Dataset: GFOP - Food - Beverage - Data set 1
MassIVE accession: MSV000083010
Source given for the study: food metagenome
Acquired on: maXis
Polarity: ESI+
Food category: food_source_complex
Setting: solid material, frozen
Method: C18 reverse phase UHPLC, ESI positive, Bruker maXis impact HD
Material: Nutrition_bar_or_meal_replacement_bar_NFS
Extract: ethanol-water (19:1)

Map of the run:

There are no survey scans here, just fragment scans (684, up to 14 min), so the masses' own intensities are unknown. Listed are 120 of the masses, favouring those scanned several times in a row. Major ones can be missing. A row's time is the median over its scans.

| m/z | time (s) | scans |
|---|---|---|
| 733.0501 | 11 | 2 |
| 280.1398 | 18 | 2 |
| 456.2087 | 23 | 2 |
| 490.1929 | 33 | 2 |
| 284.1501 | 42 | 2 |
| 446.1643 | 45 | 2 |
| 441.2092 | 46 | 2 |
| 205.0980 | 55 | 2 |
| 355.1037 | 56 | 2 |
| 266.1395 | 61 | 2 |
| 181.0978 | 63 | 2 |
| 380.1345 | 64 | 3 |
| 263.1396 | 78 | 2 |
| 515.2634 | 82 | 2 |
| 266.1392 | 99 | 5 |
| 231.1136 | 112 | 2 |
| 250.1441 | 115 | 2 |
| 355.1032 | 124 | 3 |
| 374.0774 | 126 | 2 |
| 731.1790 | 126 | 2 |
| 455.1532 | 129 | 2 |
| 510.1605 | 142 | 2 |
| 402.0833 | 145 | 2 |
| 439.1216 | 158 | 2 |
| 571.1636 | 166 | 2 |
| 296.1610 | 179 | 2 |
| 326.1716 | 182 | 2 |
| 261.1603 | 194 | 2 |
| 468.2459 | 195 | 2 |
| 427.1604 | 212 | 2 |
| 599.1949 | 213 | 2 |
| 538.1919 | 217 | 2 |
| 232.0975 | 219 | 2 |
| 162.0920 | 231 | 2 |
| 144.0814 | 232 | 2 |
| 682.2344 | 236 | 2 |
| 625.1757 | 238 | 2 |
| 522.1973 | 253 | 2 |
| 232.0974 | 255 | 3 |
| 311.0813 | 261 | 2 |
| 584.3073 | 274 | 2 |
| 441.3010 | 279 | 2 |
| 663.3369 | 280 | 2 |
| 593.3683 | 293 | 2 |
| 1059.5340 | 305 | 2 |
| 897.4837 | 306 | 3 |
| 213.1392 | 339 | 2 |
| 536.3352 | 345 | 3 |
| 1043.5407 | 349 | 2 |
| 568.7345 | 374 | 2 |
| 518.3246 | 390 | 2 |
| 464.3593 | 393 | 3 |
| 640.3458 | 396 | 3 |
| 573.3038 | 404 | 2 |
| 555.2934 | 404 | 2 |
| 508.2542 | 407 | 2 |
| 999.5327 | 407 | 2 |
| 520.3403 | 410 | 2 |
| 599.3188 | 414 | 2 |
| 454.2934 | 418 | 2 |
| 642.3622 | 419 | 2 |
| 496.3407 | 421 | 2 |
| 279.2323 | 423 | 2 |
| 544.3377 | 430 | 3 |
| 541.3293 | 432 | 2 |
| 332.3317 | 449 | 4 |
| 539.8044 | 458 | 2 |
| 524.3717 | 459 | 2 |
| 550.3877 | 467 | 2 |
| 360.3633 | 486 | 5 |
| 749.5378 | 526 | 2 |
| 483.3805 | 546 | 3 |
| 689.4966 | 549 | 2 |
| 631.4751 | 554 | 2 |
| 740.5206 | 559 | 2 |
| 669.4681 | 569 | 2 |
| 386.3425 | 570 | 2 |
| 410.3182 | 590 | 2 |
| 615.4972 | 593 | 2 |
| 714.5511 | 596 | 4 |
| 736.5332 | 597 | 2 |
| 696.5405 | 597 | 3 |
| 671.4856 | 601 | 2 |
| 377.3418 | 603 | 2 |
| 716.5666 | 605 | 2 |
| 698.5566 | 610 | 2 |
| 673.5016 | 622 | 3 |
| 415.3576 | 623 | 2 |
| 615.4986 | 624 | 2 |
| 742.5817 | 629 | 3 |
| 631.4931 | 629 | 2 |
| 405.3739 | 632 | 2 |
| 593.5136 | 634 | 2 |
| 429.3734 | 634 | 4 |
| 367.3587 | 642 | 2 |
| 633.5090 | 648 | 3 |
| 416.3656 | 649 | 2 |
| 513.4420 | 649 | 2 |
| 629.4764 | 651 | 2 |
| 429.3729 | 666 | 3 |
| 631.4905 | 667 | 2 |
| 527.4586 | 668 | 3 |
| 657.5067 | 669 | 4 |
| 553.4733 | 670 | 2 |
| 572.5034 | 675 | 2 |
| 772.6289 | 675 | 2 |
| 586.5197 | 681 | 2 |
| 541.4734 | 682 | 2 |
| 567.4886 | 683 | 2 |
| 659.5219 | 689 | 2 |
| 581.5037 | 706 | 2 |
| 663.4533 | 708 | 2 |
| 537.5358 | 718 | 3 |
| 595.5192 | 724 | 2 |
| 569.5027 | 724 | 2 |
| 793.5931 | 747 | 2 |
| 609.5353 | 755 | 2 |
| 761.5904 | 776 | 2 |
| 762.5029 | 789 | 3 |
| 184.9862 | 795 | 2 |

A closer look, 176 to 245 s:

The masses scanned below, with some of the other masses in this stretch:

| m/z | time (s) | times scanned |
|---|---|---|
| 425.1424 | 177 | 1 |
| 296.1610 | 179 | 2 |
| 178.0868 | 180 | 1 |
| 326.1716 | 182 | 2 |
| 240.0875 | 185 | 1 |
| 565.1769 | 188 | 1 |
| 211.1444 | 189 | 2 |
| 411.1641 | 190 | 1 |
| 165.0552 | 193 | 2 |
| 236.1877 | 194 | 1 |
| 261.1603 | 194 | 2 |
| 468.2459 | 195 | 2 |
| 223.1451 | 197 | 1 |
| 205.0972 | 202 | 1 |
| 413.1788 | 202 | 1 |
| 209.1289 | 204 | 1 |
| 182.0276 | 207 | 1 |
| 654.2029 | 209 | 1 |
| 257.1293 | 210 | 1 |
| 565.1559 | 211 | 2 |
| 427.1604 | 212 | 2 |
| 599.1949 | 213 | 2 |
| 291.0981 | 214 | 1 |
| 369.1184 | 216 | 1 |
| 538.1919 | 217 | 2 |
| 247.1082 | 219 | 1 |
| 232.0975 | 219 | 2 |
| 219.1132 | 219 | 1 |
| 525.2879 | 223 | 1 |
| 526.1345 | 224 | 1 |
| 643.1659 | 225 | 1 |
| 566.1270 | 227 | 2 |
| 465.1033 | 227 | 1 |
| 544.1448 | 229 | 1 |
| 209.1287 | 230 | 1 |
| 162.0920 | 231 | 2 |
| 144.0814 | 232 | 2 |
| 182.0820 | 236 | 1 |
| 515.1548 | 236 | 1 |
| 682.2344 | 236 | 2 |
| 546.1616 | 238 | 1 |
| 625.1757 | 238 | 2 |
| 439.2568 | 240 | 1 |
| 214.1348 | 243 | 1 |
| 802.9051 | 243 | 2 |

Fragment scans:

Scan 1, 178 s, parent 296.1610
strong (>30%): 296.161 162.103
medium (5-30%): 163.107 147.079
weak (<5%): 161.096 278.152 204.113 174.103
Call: Ion C14H22N3O4+, likely [M+H]+ of C14H21N3O4; structure open.
Fragment ions:
  m/z 296.161 C14H22N3O4+ precursor
  m/z 278.152 C14H20N3O3+ (loss of H2O)
  m/z 162.103 C9H12N3+ (loss of C5H10O4)
  m/z 161.096 C11H13O+ (loss of C3H9N3O3)
Ranked candidates for C14H21N3O4 [M+H]+:
  Cc1cc2nc(N)n(CC(O)C(O)C(O)CO)c2cc1C (in silico), p=0.19
  none of these, p=0.81

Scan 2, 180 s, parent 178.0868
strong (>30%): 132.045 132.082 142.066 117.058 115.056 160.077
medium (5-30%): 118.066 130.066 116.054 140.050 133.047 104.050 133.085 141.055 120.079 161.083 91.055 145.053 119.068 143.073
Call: Ion C10H12NO2+, likely [M+H]+ of C10H11NO2; structure open.
Fragment ions:
  m/z 160.077 C10H10NO+ (loss of H2O)
  m/z 142.066 C10H8N+ (loss of 2 H2O)
  m/z 132.082 C9H10N+ (loss of CH2O2)
  m/z 132.045 C8H6NO+ (loss of C2H6O)
  m/z 130.066 C9H8N+ (loss of CH4O2)
  m/z 118.066 C8H8N+ (loss of C2H4O2)
  m/z 117.058 C8H7N+•
  m/z 115.056 C9H7+ (loss of CH5NO2)
  m/z 104.050 C7H6N+ (loss of C3H6O2)
  m/z 91.055 C7H7+ (loss of C3H5NO2)
Ranked candidates for C10H11NO2 [M+H]+:
  3-hydroxy-1,3,4,5-tetrahydro-1-benzazepin-2-one, O=C1Nc2ccccc2CCC1O, p=0.15
  3-(2-hydroxyethyl)-1,3-dihydroindol-2-one, O=C1Nc2ccccc2C1CCO, p=0.04
  none of these, p=0.81

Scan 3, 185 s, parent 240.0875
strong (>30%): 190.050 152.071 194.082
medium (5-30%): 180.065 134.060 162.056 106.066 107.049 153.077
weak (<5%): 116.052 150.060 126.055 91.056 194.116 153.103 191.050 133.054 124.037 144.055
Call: Ion C11H14NO5+, likely [M+H]+ of C11H13NO5; structure open.
Fragment ions:
  m/z 194.082 C10H12NO3+ (loss of CH2O2)
  m/z 190.050 C10H8NO3+
  m/z 162.056 C9H8NO2+ (loss of C2H6O3)
  m/z 152.071 C8H10NO2+ (loss of C3H4O3)
  m/z 134.060 C8H8NO+ (loss of C3H6O4)
  m/z 107.049 C7H7O+ (loss of C4H7NO4)
  m/z 106.066 C7H8N+ (loss of C4H6O5)
Ranked candidates for C11H13NO5 [M+H]+:
  monocillinol B, C=C1OC2C=C(C(=O)OC)CC(O)C2NC1=O, p=0.29
  none of these, p=0.71

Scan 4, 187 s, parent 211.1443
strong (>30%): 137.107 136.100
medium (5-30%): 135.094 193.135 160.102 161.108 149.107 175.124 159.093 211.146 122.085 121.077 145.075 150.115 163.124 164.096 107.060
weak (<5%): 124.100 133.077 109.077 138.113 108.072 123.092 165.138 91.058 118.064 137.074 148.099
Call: Ion C11H19N2O2+, likely [M+H]+ of C11H18N2O2; structure open. Class: Diazines.
Fragment ions:
  m/z 211.146 C11H19N2O2+ precursor
  m/z 193.135 C11H17N2O+ (loss of H2O)
  m/z 175.124 C11H15N2+ (loss of 2 H2O)
  m/z 163.124 C10H15N2+ (loss of CH4O2)
  m/z 161.108 C10H13N2+
  m/z 159.093 C10H11N2+
  m/z 149.107 C9H13N2+ (loss of C2H6O2)
  m/z 137.107 C8H13N2+ (loss of C3H6O2)
  m/z 136.100 C8H12N2+•
  m/z 133.077 C8H9N2+
  m/z 121.077 C7H9N2+ (loss of C4H10O2)
  m/z 109.077 C6H9N2+ (loss of C5H10O2)
  m/z 107.060 C6H7N2+ (loss of C5H12O2)

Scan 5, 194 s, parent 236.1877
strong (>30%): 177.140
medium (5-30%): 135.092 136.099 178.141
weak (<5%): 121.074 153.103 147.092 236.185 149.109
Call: Ion C12H22N5+, likely [M+H]+ of C12H21N5; structure open.
Fragment ions:
  m/z 177.140 C11H17N2+ (loss of CH5N3)
  m/z 136.099 C8H12N2+•
  m/z 135.092 C8H11N2+ (loss of C4H11N3)

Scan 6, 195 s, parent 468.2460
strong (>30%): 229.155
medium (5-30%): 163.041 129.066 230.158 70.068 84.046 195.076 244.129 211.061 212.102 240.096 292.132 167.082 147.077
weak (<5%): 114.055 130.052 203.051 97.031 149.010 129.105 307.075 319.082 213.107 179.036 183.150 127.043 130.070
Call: Ion C21H34N5O7+, likely [M+H]+ of C21H33N5O7; structure open.
Fragment ions:
  m/z 229.155 C11H21N2O3+
  m/z 211.061 C10H11O5+
  m/z 195.076 C7H9N5O2+•
  m/z 167.082 C8H11N2O2+
  m/z 147.077 C5H11N2O3+
  m/z 129.066 C5H9N2O2+
  m/z 114.055 C5H8NO2+
Ranked candidates for C21H33N5O7 [M+H]+:
  CC(C)CC(NC(=O)C1CCCN1C(=O)C(CCC(N)=O)NC(=O)C1CCC(=O)N1)C(=O)O, p=0.19
  CCC(C)C(NC(=O)C1CCCN1C(=O)C(CCC(N)=O)NC(=O)C1CCC(=O)N1)C(=O)O (in silico), p=0.07
  none of these, p=0.74

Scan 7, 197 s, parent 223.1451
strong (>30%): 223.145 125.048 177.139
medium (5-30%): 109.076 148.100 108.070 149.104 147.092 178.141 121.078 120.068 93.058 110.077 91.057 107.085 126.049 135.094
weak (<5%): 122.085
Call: Ion formula C12H19N2O2+; adduct and structure open. Class: Carboxylic acids and derivatives.
Fragment ions:
  m/z 223.145 C12H19N2O2+ precursor
  m/z 177.139 C11H17N2+ (loss of CH2O2)
  m/z 148.100 C9H12N2+•
  m/z 147.092 C9H11N2+ (loss of C3H8O2)
  m/z 125.048 C6H7NO2+•
  m/z 120.068 C7H8N2+•
  m/z 109.076 C6H9N2+ (loss of C6H10O2)

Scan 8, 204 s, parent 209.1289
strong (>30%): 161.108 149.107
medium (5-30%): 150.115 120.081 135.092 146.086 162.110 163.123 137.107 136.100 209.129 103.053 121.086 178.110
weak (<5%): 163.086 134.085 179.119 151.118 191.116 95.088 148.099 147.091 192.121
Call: Ion formula C11H17N2O2+; adduct and structure open.
Fragment ions:
  m/z 209.129 C11H17N2O2+ precursor
  m/z 179.119 C10H15N2O+ (loss of CH2O)
  m/z 163.123 C10H15N2+ (loss of CH2O2)
  m/z 161.108 C10H13N2+ (loss of CH4O2)
  m/z 150.115 C9H14N2+•
  m/z 149.107 C9H13N2+ (loss of C2H4O2)
  m/z 137.107 C8H13N2+ (loss of C3H4O2)
  m/z 135.092 C8H11N2+ (loss of C3H6O2)
  m/z 120.081 C8H10N+ (loss of C3H7NO2)

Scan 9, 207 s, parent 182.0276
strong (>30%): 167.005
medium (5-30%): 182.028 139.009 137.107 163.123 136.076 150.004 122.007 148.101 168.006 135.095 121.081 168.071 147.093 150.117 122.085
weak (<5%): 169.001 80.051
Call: Tentative formulas, best first: C8H8NO2S+ 0.42. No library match.

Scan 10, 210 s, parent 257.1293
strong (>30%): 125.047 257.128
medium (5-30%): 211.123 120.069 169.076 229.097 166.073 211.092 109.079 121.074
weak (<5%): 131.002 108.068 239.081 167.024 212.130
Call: Ion formula C15H17N2O2+; adduct and structure open.
Fragment ions:
  m/z 257.128 C15H17N2O2+ precursor
  m/z 211.123 C14H15N2+ (loss of CH2O2)
  m/z 169.076 C11H9N2+ (loss of C4H8O2)
  m/z 125.047 C6H7NO2+•
  m/z 120.069 C7H8N2+•

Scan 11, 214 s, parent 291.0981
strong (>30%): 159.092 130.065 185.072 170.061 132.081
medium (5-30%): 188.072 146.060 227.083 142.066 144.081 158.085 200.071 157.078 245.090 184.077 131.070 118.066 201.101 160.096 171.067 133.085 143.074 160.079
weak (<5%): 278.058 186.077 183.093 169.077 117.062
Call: Ion formula C14H15N2O5+; adduct and structure open. Class: Carboxylic acids and derivatives.
Fragment ions:
  m/z 227.083 C13H11N2O2+ (loss of CH2O2 + H2O)
  m/z 200.071 C12H10NO2+ (loss of C2H5NO3)
  m/z 188.072 C11H10NO2+ (loss of C3H5NO3)
  m/z 185.072 C11H9N2O+ (loss of C3H6O4)
  m/z 184.077 C12H10NO+ (loss of C2H5NO4)
  m/z 183.093 C12H11N2+ (loss of C2H4O5)
  m/z 170.061 C11H8NO+ (loss of C3H7NO4)
  m/z 159.092 C10H11N2+ (loss of C4H4O5)
  m/z 158.085 C10H10N2+•
  m/z 146.060 C9H8NO+ (loss of C5H7NO4)
  m/z 144.081 C10H10N+ (loss of C4H5NO5)
  m/z 142.066 C10H8N+ (loss of C4H7NO5)
  m/z 132.081 C9H10N+ (loss of C5H5NO5)
  m/z 130.065 C9H8N+ (loss of C5H7NO5)
  m/z 118.066 C8H8N+ (loss of C6H7NO5)

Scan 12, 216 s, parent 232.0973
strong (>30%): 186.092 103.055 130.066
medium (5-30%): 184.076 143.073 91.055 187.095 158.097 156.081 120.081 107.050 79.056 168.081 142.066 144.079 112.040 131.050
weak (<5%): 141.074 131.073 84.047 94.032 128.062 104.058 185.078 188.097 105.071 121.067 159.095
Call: Ion C13H14NO3+, likely [M+H]+ of C13H13NO3; structure open. Class: Carboxylic acids and derivatives.
Fragment ions:
  m/z 186.092 C12H12NO+ (loss of CH2O2)
  m/z 184.076 C12H10NO+ (loss of CH4O2)
  m/z 168.081 C12H10N+ (loss of CH2O2 + H2O)
  m/z 158.097 C11H12N+ (loss of C2H2O3)
  m/z 156.081 C11H10N+ (loss of C2H4O3)
  m/z 143.073 C10H9N+•
  m/z 142.066 C10H8N+ (loss of C3H6O3)
  m/z 131.050 C9H7O+ (loss of C4H7NO2)
  m/z 130.066 C9H8N+ (loss of C4H6O3)
  m/z 120.081 C8H10N+ (loss of C5H4O3)
  m/z 112.040 C5H6NO2+ (loss of C8H8O)
  m/z 107.050 C7H7O+ (loss of C6H7NO2)
  m/z 103.055 C8H7+ (loss of C5H7NO3)
  m/z 91.055 C7H7+ (loss of C6H7NO3)
Ranked candidates for C13H13NO3 [M+H]+:
  2-(furan-2-ylamino)-3-phenylpropanoic acid, O=C(O)C(Cc1ccccc1)Nc1ccco1, p=0.14
  O=C(O)C(Cc1ccccc1)N1CC=CC1=O (in silico), p=0.14
  2-(but-3-ynoylamino)-3-phenylpropanoic acid, C#CCC(=O)NC(Cc1ccccc1)C(=O)O, p=0.03
  none of these, p=0.69

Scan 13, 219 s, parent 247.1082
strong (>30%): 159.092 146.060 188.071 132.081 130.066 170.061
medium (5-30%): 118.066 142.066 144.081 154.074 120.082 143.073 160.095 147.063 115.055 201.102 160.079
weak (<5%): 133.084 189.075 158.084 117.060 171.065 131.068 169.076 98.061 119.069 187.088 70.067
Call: Neutral formula C13H14N2O3 ([M+H]+); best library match N-Acetyltryptophan, SMILES c1cccc2[nH]cc(CC(N=C(C)O)C(=O)O)c12. Compound class: Carboxylic acids and derivatives.
Fragment ions:
  m/z 201.102 C12H13N2O+ (loss of CH2O2)
  m/z 188.071 C11H10NO2+ (loss of C2H5NO)
  m/z 187.088 C11H11N2O+ (loss of C2H4O2)
  m/z 170.061 C11H8NO+ (loss of C2H7NO2)
  m/z 159.092 C10H11N2+ tryptophan immonium
  m/z 146.060 C9H8NO+ (loss of C4H7NO2)
  m/z 144.081 C10H10N+ (loss of C3H5NO3)
  m/z 143.073 C10H9N+•
  m/z 142.066 C10H8N+ (loss of C3H7NO3)
  m/z 132.081 C9H10N+ (loss of C4H5NO3)
  m/z 130.066 C9H8N+ indolylmethyl (quinolinium)
  m/z 118.066 C8H8N+ (loss of C5H7NO3)
  m/z 115.055 C9H7+ (loss of C4H8N2O3)

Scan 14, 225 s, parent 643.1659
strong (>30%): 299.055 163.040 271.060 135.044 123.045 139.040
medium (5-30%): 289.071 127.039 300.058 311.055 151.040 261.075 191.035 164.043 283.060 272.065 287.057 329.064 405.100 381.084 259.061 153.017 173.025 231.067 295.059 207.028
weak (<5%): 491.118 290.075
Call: Ion C31H31O15+, likely [M+H]+ of C31H30O15; structure open.
Fragment ions:
  m/z 405.100 C23H17O7+
  m/z 381.084 C17H17O10+
  m/z 299.055 C16H11O6+
  m/z 289.071 C15H13O6+
  m/z 287.057 C15H11O6+
  m/z 283.060 C16H11O5+
  m/z 271.060 C15H11O5+
  m/z 259.061 C14H11O5+
  m/z 231.067 C13H11O4+
  m/z 191.035 C10H7O4+
  m/z 163.040 C9H7O3+
  m/z 151.040 C8H7O3+
  m/z 139.040 C7H7O3+
  m/z 135.044 C8H7O2+
  m/z 127.039 C6H7O3+
  m/z 123.045 C7H7O2+

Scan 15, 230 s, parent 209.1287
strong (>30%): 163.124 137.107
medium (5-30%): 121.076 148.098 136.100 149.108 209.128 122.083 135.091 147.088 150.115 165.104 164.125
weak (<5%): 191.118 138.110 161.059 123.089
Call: Ion formula C11H17N2O2+; adduct and structure open.
Fragment ions:
  m/z 209.128 C11H17N2O2+ precursor
  m/z 191.118 C11H15N2O+ (loss of H2O)
  m/z 165.104 C9H13N2O+ (loss of C2H4O)
  m/z 163.124 C10H15N2+ (loss of CH2O2)
  m/z 149.108 C9H13N2+ (loss of C2H4O2)
  m/z 137.107 C8H13N2+ (loss of C3H4O2)
  m/z 136.100 C8H12N2+•
  m/z 135.091 C8H11N2+ (loss of C3H6O2)
  m/z 121.076 C7H9N2+ (loss of C4H8O2)

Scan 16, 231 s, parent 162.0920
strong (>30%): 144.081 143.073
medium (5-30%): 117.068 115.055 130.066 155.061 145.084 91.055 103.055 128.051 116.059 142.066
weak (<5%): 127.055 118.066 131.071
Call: [M+H]+ of C10H11NO, probably Indole-3-ethanol, OCCc1c[nH]c2ccccc12. Class: Indoles and derivatives.
Fragment ions:
  m/z 144.081 C10H10N+ (loss of H2O)
  m/z 143.073 C10H9N+•
  m/z 130.066 C9H8N+ indolylmethyl (quinolinium)
  m/z 127.055 C10H7+ (loss of H2O + NH3)
  m/z 115.055 C9H7+ (loss of CH5NO)
  m/z 103.055 C8H7+ (loss of C2H5NO)
  m/z 91.055 C7H7+ (loss of C3H5NO)
Ranked candidates for C10H11NO [M+H]+:
  Indole-3-ethanol, OCCc1c[nH]c2ccccc12, p=0.77
  none of these, p=0.23

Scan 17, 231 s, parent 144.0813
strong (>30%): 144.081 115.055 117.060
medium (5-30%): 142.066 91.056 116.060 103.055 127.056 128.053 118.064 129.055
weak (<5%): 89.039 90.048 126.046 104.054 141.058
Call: Appears at about the same time as scan 16, and the two masses fit one molecule, C10H11NO, as [M+H]+ there and [M+H-H2O]+ here. So this ion is probably C10H10N+.

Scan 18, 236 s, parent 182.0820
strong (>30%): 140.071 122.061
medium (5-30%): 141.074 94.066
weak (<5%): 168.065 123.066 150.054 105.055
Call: Ion C9H12NO3+, likely [M+H]+ of C9H11NO3; structure open. Class: Pyridines and derivatives.
Fragment ions:
  m/z 168.065 C8H10NO3+ (loss of CH2)
  m/z 140.071 C7H10NO2+ (loss of C2H2O)
  m/z 122.061 C7H8NO+ (loss of C2H4O2)
  m/z 94.066 C6H8N+ (loss of C3H4O3)

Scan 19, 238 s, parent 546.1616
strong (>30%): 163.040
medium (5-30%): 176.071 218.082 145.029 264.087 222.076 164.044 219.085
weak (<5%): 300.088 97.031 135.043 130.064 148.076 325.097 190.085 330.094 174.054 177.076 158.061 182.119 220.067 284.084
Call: Ion C26H28NO12+, likely [M+H]+ of C26H27NO12; structure open.
Fragment ions:
  m/z 300.088 C16H14NO5+
  m/z 264.087 C13H14NO5+
  m/z 218.082 C12H12NO3+
  m/z 176.071 C10H10NO2+
  m/z 163.040 C9H7O3+
  m/z 145.029 C9H5O2+

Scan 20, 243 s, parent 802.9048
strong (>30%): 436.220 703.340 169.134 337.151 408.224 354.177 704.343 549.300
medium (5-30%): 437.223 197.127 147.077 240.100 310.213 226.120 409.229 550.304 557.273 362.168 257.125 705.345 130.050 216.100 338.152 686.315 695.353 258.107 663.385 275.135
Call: Small ions: 147.077 C5H11N2O3+, 130.050 C5H8NO3+. No confident formula. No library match.

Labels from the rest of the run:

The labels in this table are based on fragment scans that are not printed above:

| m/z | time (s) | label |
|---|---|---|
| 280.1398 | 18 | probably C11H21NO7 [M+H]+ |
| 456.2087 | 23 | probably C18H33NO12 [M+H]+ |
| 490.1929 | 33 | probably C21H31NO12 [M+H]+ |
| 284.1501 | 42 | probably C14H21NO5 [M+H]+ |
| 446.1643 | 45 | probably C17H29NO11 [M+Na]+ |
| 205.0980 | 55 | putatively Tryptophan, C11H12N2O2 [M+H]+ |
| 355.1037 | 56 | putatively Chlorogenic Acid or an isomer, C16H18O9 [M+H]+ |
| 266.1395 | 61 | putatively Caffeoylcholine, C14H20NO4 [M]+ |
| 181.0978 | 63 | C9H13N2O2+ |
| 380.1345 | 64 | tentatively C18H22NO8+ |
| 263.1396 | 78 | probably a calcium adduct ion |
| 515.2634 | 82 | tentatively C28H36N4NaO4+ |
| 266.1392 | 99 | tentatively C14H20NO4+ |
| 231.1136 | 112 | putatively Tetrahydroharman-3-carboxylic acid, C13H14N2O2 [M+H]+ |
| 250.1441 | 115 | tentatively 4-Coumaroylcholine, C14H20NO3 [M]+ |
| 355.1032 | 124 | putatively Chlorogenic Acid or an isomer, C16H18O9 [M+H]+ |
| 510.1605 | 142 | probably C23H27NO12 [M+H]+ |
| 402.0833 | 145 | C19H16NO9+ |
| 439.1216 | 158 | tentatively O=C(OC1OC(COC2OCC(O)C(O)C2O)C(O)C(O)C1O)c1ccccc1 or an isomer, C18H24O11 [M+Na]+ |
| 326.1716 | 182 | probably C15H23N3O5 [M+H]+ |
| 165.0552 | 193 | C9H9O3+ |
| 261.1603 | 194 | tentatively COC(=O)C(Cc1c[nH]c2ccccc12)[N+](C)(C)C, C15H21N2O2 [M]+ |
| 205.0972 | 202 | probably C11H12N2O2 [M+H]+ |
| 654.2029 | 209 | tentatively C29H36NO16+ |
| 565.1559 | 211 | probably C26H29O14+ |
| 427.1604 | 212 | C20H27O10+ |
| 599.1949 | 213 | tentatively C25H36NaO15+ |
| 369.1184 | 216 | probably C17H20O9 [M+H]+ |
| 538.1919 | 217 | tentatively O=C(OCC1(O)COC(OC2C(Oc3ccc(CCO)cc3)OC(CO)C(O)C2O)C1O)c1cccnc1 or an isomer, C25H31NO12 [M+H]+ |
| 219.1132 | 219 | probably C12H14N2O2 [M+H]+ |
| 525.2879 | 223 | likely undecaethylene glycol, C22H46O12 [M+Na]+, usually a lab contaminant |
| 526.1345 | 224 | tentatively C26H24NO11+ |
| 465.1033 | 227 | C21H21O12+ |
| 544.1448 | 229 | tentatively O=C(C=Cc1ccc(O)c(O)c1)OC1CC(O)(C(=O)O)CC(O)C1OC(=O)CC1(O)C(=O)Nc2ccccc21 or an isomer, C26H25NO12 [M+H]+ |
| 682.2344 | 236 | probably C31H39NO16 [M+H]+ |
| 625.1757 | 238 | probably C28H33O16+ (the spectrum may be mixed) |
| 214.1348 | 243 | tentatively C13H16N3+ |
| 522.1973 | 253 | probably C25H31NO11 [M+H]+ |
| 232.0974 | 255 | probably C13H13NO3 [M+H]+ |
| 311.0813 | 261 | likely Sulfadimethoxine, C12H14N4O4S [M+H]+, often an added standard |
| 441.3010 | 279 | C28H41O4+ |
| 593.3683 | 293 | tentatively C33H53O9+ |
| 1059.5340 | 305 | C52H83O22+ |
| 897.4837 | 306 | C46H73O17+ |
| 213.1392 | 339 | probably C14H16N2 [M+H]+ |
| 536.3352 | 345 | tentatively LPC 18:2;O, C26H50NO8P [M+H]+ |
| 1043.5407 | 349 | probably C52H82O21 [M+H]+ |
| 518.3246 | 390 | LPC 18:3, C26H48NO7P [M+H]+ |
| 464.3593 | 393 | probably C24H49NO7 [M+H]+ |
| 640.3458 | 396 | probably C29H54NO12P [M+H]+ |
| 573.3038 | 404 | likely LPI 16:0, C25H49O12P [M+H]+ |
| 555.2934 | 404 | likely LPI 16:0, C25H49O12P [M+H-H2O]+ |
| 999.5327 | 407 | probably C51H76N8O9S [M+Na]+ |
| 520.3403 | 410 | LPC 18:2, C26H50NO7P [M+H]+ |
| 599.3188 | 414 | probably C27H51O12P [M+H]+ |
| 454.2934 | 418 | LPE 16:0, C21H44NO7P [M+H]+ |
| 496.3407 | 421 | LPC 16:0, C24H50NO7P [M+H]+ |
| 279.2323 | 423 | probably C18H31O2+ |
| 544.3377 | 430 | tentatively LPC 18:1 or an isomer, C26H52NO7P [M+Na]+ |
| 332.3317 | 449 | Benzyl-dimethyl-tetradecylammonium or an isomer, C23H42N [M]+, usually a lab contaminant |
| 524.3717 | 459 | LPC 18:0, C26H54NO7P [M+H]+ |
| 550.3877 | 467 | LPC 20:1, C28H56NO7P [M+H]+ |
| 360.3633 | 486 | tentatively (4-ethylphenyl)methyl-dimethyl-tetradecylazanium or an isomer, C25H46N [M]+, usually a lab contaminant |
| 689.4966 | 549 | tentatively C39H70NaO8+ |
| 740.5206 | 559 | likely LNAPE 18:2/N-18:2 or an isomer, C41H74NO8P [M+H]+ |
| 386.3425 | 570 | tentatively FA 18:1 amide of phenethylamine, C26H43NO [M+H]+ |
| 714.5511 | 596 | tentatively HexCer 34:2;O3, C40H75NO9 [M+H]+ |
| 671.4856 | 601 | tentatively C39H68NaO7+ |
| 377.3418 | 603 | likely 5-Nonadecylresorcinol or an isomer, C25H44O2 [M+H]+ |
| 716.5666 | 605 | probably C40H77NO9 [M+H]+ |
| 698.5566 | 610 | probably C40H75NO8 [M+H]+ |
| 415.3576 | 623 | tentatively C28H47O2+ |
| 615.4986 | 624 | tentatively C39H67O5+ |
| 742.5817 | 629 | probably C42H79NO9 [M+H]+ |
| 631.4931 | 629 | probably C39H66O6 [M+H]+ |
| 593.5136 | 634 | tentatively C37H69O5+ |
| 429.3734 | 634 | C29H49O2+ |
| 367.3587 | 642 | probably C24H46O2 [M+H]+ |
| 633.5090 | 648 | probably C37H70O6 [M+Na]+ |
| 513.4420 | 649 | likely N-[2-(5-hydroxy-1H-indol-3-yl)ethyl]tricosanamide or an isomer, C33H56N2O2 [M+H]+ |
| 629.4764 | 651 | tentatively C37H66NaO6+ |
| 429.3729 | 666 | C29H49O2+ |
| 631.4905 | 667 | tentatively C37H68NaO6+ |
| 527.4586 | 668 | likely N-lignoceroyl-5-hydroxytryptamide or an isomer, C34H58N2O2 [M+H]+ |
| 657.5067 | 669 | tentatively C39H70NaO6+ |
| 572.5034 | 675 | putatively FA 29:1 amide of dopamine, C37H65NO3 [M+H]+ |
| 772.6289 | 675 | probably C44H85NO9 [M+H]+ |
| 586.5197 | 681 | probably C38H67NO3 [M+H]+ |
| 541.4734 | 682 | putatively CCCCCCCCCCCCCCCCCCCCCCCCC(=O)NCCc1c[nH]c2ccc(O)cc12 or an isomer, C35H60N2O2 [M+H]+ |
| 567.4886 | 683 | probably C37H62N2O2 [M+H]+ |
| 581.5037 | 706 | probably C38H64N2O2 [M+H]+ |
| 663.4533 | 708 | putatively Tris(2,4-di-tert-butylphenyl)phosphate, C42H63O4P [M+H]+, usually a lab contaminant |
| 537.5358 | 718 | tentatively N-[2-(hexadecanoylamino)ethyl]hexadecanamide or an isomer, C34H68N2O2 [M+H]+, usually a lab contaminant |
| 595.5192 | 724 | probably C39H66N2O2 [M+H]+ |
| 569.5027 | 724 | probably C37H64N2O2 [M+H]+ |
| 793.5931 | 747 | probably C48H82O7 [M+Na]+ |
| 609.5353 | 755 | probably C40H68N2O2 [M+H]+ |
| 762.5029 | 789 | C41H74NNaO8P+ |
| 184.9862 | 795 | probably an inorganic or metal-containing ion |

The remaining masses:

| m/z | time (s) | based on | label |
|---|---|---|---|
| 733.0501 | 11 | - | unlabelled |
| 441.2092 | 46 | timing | probably [M+NH4]+ of the molecule that gives 446.1643 (C17H29NO11) |
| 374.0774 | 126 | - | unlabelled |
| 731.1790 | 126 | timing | probably [2M+Na]+ of the molecule that gives 355.1032 (putatively Chlorogenic Acid or an isomer) |
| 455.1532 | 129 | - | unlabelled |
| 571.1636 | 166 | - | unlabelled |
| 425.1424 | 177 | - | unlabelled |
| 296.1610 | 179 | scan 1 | probably C14H21N3O4 [M+H]+ |
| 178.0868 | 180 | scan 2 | probably C10H11NO2 [M+H]+ |
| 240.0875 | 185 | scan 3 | probably C11H13NO5 [M+H]+ |
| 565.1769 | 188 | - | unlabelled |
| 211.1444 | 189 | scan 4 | probably C11H18N2O2 [M+H]+ |
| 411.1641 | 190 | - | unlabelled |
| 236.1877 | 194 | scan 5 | probably C12H21N5 [M+H]+ |
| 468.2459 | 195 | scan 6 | probably C21H33N5O7 [M+H]+ |
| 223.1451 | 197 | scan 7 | C12H19N2O2+ |
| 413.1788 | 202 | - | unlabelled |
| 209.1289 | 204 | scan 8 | C11H17N2O2+ |
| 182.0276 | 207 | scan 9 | unlabelled |
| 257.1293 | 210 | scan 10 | C15H17N2O2+ |
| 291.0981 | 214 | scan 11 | C14H15N2O5+ |
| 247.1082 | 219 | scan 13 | putatively N-Acetyltryptophan, C13H14N2O3 [M+H]+ |
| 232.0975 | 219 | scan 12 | probably C13H13NO3 [M+H]+ |
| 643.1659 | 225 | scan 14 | probably C31H30O15 [M+H]+ |
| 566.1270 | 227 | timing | probably [M+Na]+ of the molecule that gives 544.1448 (C26H25NO12) |
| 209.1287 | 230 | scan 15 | C11H17N2O2+ |
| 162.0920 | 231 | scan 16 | likely Indole-3-ethanol, C10H11NO [M+H]+ |
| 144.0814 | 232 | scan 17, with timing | probably [M+H-H2O]+ of the molecule that gives 162.0920 (likely Indole-3-ethanol) |
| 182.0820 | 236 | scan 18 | probably C9H11NO3 [M+H]+ |
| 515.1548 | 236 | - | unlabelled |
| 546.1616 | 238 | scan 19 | probably C26H27NO12 [M+H]+ |
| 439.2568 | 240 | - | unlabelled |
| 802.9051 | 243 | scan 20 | unlabelled |
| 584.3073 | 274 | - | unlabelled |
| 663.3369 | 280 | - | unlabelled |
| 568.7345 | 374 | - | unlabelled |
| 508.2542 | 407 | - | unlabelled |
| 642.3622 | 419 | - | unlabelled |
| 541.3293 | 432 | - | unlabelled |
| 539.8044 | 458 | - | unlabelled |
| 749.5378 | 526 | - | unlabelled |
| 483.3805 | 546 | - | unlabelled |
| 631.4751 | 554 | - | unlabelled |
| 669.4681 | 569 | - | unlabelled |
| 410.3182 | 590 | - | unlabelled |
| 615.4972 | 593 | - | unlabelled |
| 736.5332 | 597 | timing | probably [M+Na]+ of the molecule that gives 714.5511 (tentatively HexCer 34:2;O3) |
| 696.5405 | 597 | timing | probably [M+H-H2O]+ of the molecule that gives 714.5511 (tentatively HexCer 34:2;O3) |
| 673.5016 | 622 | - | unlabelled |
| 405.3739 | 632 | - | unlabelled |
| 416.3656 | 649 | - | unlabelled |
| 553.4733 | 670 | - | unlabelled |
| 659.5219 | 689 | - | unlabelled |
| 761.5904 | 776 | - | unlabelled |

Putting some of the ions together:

- At 45 s, 2 masses probably come from one molecule, C17H29NO11: 446.1643 [M+Na]+ and 441.2092 [M+NH4]+.
- At 124 s, 2 masses probably come from one molecule, putatively Chlorogenic Acid or an isomer (C16H18O9): 355.1032 [M+H]+ and 731.1790 [2M+Na]+.
- At 229 s, 2 masses probably come from one molecule, tentatively O=C(C=Cc1ccc(O)c(O)c1)OC1CC(O)(C(=O)O)CC(O)C1OC(=O)CC1(O)C(=O)Nc2ccccc21 or an isomer (C26H25NO12): 544.1448 [M+H]+ and 566.1270 [M+Na]+.
- At 231 s, 2 masses probably come from one molecule, likely Indole-3-ethanol (C10H11NO): 162.0920 [M+H]+ and 144.0814 [M+H-H2O]+.
- At 596 s, 3 masses probably come from one molecule, tentatively HexCer 34:2;O3 (C40H75NO9): 714.5511 [M+H]+, 736.5332 [M+Na]+ and 696.5405 [M+H-H2O]+.